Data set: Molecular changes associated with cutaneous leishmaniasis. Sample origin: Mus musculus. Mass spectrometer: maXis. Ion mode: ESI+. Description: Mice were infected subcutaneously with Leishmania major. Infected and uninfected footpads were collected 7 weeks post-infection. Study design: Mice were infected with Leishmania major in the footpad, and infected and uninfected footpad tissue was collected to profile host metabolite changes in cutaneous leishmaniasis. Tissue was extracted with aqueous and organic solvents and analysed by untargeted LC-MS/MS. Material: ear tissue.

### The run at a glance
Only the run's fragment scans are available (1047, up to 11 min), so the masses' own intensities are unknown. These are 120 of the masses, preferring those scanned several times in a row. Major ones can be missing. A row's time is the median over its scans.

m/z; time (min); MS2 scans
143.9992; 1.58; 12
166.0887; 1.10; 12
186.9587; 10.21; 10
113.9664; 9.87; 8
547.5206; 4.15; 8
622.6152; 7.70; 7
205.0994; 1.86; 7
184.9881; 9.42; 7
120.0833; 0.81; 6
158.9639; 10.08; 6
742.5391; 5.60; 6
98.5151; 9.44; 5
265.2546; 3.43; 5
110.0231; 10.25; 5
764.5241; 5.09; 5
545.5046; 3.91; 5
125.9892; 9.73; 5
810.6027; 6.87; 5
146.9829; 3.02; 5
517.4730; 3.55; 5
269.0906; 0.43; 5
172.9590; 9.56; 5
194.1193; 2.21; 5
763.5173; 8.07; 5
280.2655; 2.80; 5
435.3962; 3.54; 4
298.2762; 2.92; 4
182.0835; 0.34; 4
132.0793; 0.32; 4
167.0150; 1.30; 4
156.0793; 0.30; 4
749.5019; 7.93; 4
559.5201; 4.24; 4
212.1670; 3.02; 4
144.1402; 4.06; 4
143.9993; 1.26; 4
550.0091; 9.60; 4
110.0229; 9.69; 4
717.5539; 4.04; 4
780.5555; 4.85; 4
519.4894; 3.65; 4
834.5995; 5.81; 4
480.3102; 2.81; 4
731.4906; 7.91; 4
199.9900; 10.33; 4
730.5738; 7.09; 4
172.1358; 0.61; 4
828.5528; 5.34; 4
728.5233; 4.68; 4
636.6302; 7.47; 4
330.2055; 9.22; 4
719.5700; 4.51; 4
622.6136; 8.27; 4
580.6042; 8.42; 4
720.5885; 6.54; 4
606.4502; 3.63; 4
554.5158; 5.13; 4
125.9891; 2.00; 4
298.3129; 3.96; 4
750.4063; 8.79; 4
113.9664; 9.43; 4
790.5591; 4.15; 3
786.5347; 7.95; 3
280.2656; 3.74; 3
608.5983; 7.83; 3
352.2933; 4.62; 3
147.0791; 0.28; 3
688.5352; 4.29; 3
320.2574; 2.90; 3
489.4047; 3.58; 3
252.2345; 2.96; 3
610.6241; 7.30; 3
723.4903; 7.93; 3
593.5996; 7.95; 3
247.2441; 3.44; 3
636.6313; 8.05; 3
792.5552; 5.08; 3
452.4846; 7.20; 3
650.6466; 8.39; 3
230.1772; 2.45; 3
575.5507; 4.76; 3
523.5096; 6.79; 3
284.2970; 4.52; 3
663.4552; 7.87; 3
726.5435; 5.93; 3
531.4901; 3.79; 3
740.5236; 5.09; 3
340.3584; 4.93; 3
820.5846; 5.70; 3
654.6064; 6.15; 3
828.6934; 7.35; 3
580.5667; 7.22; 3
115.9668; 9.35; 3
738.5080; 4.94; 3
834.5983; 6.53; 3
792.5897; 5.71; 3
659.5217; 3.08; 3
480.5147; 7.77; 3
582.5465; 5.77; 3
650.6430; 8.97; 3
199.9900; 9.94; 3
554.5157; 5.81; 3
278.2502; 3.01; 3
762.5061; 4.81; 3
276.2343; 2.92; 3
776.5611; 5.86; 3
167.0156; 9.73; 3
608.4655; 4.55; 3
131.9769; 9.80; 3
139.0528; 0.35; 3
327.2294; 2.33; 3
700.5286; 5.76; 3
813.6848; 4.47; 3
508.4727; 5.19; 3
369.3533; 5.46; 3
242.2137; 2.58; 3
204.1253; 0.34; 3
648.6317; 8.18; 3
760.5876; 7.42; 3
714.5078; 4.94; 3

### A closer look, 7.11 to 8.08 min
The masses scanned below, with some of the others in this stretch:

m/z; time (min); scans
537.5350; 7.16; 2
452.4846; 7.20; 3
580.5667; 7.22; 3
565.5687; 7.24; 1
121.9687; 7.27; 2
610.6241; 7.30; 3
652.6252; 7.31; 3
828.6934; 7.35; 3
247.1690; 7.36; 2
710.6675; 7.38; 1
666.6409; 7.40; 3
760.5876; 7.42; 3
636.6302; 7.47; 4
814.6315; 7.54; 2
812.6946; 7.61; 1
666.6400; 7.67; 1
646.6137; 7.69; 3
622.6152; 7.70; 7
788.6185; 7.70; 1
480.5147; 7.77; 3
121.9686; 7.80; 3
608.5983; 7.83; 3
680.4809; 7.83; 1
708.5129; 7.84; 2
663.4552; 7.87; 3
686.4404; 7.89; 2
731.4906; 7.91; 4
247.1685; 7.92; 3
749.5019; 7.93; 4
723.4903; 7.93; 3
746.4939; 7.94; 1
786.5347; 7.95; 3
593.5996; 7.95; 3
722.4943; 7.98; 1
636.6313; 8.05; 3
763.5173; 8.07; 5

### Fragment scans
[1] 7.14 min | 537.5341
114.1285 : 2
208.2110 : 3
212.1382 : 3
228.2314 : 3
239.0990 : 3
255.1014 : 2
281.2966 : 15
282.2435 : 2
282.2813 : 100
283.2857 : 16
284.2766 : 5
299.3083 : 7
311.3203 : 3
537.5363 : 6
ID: Tentatively N-[2-(hexadecanoylamino)ethyl]hexadecanamide, CCCCCCCCCCCCCCCC(=O)NCCNC(=O)CCCCCCCCCCCCCCC or a related isomer (C34H68N2O2, [M+H]+). (p = 0.64). Class: Fatty Acyls.
Assigned peaks: 281.2966: C18H37N2+ | 282.2813: C18H36NO+ | 299.3083: C18H39N2O+ | 537.5363: C34H69N2O2+ (precursor)

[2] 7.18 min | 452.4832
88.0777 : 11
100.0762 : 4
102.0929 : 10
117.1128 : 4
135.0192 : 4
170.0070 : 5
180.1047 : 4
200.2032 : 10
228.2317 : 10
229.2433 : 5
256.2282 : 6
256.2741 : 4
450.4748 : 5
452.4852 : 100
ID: Best ion formula, uncertain: C30H62NO+. A better scan would help confirm this.

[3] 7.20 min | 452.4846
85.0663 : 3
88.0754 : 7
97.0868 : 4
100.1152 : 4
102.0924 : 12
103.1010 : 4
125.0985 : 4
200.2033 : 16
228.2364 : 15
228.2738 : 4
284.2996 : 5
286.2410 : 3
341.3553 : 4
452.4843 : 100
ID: Best ion formula, uncertain: C30H62NO+. A better scan would help confirm this.

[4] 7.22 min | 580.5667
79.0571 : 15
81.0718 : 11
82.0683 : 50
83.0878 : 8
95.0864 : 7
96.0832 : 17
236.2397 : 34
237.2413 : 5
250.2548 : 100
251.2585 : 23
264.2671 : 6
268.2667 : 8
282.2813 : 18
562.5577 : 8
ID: Likely formula C37H73NO3 ([M+H]+, ion C37H74NO3+).

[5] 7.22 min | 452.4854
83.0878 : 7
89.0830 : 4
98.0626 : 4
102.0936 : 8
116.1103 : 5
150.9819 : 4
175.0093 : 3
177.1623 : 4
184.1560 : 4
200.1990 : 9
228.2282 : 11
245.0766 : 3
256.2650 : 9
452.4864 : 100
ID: Best ion formula, uncertain: C30H62NO+. A better scan would help confirm this.

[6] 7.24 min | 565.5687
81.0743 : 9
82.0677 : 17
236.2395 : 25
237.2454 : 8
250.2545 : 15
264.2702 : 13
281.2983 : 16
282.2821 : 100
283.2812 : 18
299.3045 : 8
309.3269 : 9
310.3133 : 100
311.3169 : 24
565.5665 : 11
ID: Composition C36H73N2O2+; not identified further. A better scan would help confirm this.

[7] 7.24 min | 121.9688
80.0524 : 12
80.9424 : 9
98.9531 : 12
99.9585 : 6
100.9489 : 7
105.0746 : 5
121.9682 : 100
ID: Reads as inorganic or metal-containing ion. (p = 0.80)

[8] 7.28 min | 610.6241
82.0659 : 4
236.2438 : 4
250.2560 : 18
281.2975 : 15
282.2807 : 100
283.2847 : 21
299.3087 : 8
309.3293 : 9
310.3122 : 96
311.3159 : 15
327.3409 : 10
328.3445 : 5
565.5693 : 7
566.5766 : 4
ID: Best ion formula, uncertain: C38H80N3O2+. Another ion of the same compound would help confirm this. (p = 0.86).
Assigned peaks: 82.0659: C5H8N+ | 281.2975: C18H37N2+ | 282.2807: C18H36NO+ | 299.3087: C18H39N2O+ | 309.3293: C20H41N2+ | 310.3122: C20H40NO+ | 565.5693: C36H73N2O2+ (C2H7N lost)

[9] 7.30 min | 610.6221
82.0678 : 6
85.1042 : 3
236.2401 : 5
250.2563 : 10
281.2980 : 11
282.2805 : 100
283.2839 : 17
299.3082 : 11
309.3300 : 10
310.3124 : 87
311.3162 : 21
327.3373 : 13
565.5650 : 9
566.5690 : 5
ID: Best ion formula, uncertain: C38H80N3O2+. Another ion of the same compound would help confirm this. (p = 0.51).
Assigned peaks: 281.2980: C18H37N2+ | 282.2805: C18H36NO+ | 299.3082: C18H39N2O+ | 310.3124: C20H40NO+ | 327.3373: C20H43N2O+ | 565.5650: C36H73N2O2+ (C2H7N lost)

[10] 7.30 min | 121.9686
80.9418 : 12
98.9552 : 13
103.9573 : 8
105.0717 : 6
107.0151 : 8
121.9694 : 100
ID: Reads as inorganic or metal-containing ion. (p = 0.80)

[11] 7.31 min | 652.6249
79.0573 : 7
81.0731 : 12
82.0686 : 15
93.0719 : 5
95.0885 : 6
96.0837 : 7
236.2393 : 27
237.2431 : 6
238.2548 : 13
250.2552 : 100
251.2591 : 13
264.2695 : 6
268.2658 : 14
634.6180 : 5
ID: Ranked ion formulas (unconfirmed): C41H82NO4+, score 0.90. The first would be C41H81NO4 as [M+H]+. Assuming C41H82NO4+: peaks explained: 634.6180 C41H80NO3+, 268.2658 C17H34NO+, 264.2695 C18H34N+, 250.2552 C17H32N+, 238.2548 C16H32N+, 236.2393 C16H30N+. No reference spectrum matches.

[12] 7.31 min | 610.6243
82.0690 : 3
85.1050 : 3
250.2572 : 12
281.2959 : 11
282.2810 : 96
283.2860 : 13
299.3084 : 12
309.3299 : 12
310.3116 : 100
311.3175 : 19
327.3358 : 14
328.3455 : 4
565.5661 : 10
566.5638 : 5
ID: Best ion formula, uncertain: C38H80N3O2+. Another ion of the same compound would help confirm this. (p = 0.87).
Assigned peaks: 281.2959: C18H37N2+ | 282.2810: C18H36NO+ | 299.3084: C18H39N2O+ | 310.3116: C20H40NO+ | 327.3358: C20H43N2O+ | 565.5661: C36H73N2O2+ (C2H7N lost) | 566.5638: C35H72N3O2+ (C3H8 lost)

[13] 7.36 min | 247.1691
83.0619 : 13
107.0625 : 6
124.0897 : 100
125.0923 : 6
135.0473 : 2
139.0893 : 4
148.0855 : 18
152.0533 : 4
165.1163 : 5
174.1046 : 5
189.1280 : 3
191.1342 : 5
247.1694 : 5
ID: Best ion formula, uncertain: C16H23O2+. (p = 0.54)

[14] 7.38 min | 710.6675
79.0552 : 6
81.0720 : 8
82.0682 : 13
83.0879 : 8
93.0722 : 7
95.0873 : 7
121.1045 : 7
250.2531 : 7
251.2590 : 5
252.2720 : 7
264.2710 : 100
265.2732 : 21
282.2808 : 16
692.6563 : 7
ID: Tentatively the lipid Cer 44:1;O4 (C44H87NO5, [M+H]+). (p = 0.76).
Assigned peaks: 79.0552: C6H7+ | 250.2531: C17H32N+ | 264.2710: C18H34N+ | 282.2808: C18H36NO+ | 692.6563: C44H86NO4+ (H2O lost)

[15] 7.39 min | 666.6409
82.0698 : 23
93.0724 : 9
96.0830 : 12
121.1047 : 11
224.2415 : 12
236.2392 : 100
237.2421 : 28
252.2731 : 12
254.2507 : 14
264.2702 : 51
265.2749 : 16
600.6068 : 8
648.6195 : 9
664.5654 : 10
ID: Likely formula C42H83NO4 ([M+H]+, ion C42H84NO4+). (p = 0.96). Class: Sphingolipids.
Assigned peaks: 236.2392: C16H30N+ | 264.2702: C18H34N+ | 600.6068: C41H78NO+

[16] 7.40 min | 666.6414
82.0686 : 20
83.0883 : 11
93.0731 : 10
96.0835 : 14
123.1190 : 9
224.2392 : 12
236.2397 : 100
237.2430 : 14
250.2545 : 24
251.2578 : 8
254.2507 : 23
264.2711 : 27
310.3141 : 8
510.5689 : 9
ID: Likely formula C42H83NO4 ([M+H]+, ion C42H84NO4+). (p = 0.95). Class: Sphingolipids.
Assigned peaks: 224.2392: C15H30N+ | 236.2397: C16H30N+ | 250.2545: C17H32N+ | 264.2711: C18H34N+

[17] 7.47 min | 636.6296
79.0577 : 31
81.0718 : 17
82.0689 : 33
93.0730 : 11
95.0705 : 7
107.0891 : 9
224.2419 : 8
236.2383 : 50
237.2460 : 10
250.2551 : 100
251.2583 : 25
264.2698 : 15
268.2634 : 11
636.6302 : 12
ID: Likely formula C41H81NO3 ([M+H]+, ion C41H82NO3+). (p = 0.87).
Assigned peaks: 236.2383: C16H30N+ | 250.2551: C17H32N+ | 264.2698: C18H34N+ | 268.2634: C17H34NO+ | 636.6302: C41H82NO3+ (precursor)

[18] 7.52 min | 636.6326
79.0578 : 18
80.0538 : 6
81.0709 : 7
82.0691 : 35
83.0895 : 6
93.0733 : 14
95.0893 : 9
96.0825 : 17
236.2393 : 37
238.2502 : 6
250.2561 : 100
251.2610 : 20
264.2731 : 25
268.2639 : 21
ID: Composition C41H82NO3+; not identified further. Much of the strong signal is not assigned to this ion.

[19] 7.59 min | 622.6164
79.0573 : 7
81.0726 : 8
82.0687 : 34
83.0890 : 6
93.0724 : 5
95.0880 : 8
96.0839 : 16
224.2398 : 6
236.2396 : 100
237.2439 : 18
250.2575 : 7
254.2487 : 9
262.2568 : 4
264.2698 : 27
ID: Tentatively the lipid Cer 40:1;O2 (C40H79NO3, [M+H]+). (p = 0.60).
Assigned peaks: 236.2396: C16H30N+ | 254.2487: C16H32NO+ | 264.2698: C18H34N+

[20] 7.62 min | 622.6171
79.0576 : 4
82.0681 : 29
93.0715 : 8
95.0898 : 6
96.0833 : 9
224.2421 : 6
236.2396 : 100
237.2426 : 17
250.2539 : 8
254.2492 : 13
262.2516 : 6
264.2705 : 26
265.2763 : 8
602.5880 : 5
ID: Tentatively the lipid Cer 40:1;O2 (C40H79NO3, [M+H]+). (p = 0.60).
Assigned peaks: 236.2396: C16H30N+ | 250.2539: C17H32N+ | 254.2492: C16H32NO+ | 262.2516: C18H32N+ | 264.2705: C18H34N+

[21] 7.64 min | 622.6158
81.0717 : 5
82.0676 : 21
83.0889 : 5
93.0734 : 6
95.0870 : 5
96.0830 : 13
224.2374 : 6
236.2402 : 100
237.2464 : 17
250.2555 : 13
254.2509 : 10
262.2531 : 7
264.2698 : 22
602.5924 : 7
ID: Best ion formula, uncertain: C40H80NO3+. Much of the strong signal is not assigned to this ion.

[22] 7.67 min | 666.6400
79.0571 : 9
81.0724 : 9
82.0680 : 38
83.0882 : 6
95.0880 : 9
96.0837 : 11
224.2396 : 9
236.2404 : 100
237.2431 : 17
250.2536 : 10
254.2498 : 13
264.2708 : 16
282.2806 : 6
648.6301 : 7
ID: Composition C42H84NO4+; not identified further. Much of the strong signal is not assigned to this ion.

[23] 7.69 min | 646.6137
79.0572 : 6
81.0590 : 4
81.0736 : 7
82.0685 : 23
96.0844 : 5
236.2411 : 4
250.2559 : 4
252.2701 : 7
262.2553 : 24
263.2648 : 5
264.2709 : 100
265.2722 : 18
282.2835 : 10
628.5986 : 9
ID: Likely formula C42H79NO3 ([M+H]+, ion C42H80NO3+). A better scan would help confirm this. (p = 0.91).
Assigned peaks: 252.2701: C17H34N+ | 262.2553: C18H32N+ | 264.2709: C18H34N+ | 628.5986: C42H78NO2+ (H2O lost)

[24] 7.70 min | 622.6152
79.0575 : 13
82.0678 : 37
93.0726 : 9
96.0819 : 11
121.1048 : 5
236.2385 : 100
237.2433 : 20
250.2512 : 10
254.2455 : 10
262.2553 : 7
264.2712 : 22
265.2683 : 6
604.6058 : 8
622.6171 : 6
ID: Tentatively the lipid Cer 40:1;O2 (C40H79NO3, [M+H]+). (p = 0.59).
Assigned peaks: 96.0819: C6H10N+ | 236.2385: C16H30N+ | 262.2553: C18H32N+ | 264.2712: C18H34N+ | 604.6058: C40H78NO2+ (H2O lost) | 622.6171: C40H80NO3+ (precursor)

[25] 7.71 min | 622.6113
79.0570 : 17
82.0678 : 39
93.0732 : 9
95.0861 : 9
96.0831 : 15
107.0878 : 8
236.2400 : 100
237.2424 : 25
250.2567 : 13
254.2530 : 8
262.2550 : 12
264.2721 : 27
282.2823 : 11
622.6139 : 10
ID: Fragments with one fitting formula: 95.0861 C7H11+. No formula scored well. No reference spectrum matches.

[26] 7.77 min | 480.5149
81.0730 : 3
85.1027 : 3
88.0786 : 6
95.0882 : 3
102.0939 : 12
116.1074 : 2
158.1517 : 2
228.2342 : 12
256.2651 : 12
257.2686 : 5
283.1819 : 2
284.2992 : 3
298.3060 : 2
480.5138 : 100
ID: Best ion formula, uncertain: C32H66NO+. A better scan would help confirm this.

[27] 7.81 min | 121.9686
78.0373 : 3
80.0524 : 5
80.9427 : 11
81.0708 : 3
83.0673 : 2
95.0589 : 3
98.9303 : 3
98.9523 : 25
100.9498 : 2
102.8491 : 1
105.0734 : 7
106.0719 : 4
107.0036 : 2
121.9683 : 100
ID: Reads as inorganic or metal-containing ion. (p = 0.80)

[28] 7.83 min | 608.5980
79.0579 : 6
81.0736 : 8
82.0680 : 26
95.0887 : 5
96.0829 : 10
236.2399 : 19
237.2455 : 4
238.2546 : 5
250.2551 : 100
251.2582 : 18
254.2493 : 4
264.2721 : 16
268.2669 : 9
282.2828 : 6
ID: Tentatively the lipid Cer 39:1;O2 (C39H77NO3, [M+H]+). A better scan would help confirm this. (p = 0.69).
Assigned peaks: 238.2546: C16H32N+ | 250.2551: C17H32N+

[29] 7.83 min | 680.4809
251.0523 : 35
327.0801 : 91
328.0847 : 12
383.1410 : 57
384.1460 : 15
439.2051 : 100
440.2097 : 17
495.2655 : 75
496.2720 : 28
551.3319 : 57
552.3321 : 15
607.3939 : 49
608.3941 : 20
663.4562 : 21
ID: [M+NH4]+ of C42H63O4P, probably Tris(2,4-di-tert-butylphenyl)phosphate, CC(C)(C)c1ccc(OP(=O)(Oc2ccc(C(C)(C)C)cc2C(C)(C)C)Oc2ccc(C(C)(C)C)cc2C(C)(C)C)c(C(C)(C)C)c1. (p = 0.70). Class: Organic phosphoric acids and derivatives.
Ranked candidates for C42H63O4P [M+NH4]+: 70% Tris(2,4-di-tert-butylphenyl)phosphate, CC(C)(C)c1ccc(OP(=O)(Oc2ccc(C(C)(C)C)cc2C(C)(C)C)Oc2ccc(C(C)(C)C)cc2C(C)(C)C)c(C(C)(C)C)c1 | 30% not listed
Assigned peaks: 383.1410: C22H24O4P+ | 439.2051: C26H32O4P+ | 495.2655: C30H40O4P+ | 551.3319: C34H48O4P+ | 607.3939: C38H56O4P+ (C4H11N lost) | 663.4562: C42H64O4P+ (NH3 lost)

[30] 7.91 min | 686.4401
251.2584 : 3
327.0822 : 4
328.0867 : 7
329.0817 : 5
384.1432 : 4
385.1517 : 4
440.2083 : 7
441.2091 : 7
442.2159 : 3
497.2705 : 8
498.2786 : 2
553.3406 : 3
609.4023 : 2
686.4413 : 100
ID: Ranked ion formulas (unconfirmed): C43H60NO6+, score 0.08. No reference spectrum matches.

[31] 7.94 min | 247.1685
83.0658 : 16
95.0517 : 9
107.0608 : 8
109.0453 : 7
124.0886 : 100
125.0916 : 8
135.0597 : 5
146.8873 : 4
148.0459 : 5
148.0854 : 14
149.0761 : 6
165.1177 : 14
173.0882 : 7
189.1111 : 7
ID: Best ion formula, uncertain: C12H19N6+. A better scan would help confirm this. Much of the strong signal is not assigned to this ion.

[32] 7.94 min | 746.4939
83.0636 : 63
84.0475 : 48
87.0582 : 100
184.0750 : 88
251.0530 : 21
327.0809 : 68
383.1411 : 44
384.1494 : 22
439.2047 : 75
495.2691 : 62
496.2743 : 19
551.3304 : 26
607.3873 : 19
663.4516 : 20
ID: Best ion formula, uncertain: C39H73NO10P+.

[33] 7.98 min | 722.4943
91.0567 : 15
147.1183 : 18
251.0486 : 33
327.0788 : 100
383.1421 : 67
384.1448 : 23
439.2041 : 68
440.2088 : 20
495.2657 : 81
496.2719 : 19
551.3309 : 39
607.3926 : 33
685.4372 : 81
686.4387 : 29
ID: Best ion formula, uncertain: C37H73NO10P+. A better scan would help confirm this.

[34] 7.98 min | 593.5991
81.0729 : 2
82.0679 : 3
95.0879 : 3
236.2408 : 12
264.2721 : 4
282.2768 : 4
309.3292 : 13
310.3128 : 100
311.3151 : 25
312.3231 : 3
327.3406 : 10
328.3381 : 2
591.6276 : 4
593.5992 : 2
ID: Tentatively CCCCCCCCCCCCCCCCCC(=O)NCCNC(=O)CCCCCCCCCCCCCCCCC or a related isomer (C38H76N2O2, [M+H]+). A better scan would help confirm this. (p = 0.59).
Assigned peaks: 309.3292: C20H41N2+ | 310.3128: C20H40NO+ | 593.5992: C38H77N2O2+ (precursor)

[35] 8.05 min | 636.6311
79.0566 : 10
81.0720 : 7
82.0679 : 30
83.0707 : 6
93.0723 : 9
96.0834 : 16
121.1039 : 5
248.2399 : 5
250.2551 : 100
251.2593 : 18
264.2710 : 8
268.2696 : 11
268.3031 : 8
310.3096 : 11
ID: Likely formula C41H81NO3 ([M+H]+, ion C41H82NO3+). (p = 0.88).
Assigned peaks: 250.2551: C17H32N+ | 264.2710: C18H34N+ | 310.3096: C20H40NO+

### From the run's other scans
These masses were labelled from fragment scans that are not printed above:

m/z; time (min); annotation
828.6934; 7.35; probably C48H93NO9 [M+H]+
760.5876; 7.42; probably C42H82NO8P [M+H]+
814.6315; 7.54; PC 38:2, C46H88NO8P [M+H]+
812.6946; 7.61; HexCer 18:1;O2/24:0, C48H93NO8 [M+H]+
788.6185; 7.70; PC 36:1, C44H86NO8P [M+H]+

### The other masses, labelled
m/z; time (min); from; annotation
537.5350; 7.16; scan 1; tentatively N-[2-(hexadecanoylamino)ethyl]hexadecanamide or an isomer, C34H68N2O2 [M+H]+, usually a lab contaminant
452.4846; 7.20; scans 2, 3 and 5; tentatively C30H62NO+
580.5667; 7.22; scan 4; probably C37H73NO3 [M+H]+
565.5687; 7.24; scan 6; probably C36H73N2O2+
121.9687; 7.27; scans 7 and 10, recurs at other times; probably an inorganic or metal-containing ion (perhaps background, or a peak's tail)
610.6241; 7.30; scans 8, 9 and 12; tentatively C38H80N3O2+
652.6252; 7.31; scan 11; unknown
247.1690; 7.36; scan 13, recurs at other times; tentatively C16H23O2+ (perhaps background, or a peak's tail)
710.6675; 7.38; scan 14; tentatively Cer 44:1;O4, C44H87NO5 [M+H]+
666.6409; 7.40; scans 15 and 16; probably C42H83NO4 [M+H]+
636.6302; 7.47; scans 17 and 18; probably C41H81NO3 [M+H]+
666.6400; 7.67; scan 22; probably C42H84NO4+ (the spectrum may be mixed)
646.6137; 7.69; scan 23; probably C42H79NO3 [M+H]+
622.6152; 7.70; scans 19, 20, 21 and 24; tentatively Cer 40:1;O2, C40H79NO3 [M+H]+
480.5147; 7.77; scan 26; tentatively C32H66NO+
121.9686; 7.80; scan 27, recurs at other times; probably an inorganic or metal-containing ion (perhaps background, or a peak's tail)
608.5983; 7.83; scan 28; tentatively Cer 39:1;O2, C39H77NO3 [M+H]+
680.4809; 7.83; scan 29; likely Tris(2,4-di-tert-butylphenyl)phosphate, C42H63O4P [M+NH4]+, usually a lab contaminant
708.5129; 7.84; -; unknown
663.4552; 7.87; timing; probably [M+H]+ of the molecule that gives 680.4809 (likely Tris(2,4-di-tert-butylphenyl)phosphate), usually a lab contaminant
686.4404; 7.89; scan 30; unknown
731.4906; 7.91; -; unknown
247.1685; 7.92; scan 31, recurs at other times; tentatively C12H19N6+ (the spectrum may be mixed) (perhaps background, or a peak's tail)
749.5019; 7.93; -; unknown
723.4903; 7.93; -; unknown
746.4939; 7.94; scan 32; tentatively C39H73NO10P+
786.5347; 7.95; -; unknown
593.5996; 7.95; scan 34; tentatively CCCCCCCCCCCCCCCCCC(=O)NCCNC(=O)CCCCCCCCCCCCCCCCC or an isomer, C38H76N2O2 [M+H]+, usually a lab contaminant
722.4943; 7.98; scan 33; tentatively C37H73NO10P+
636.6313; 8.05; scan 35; probably C41H81NO3 [M+H]+
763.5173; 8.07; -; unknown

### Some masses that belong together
- At 7.83 min, 2 masses probably come from one molecule, likely Tris(2,4-di-tert-butylphenyl)phosphate (C42H63O4P), usually a lab contaminant: 680.4809 [M+NH4]+ and 663.4552 [M+H]+.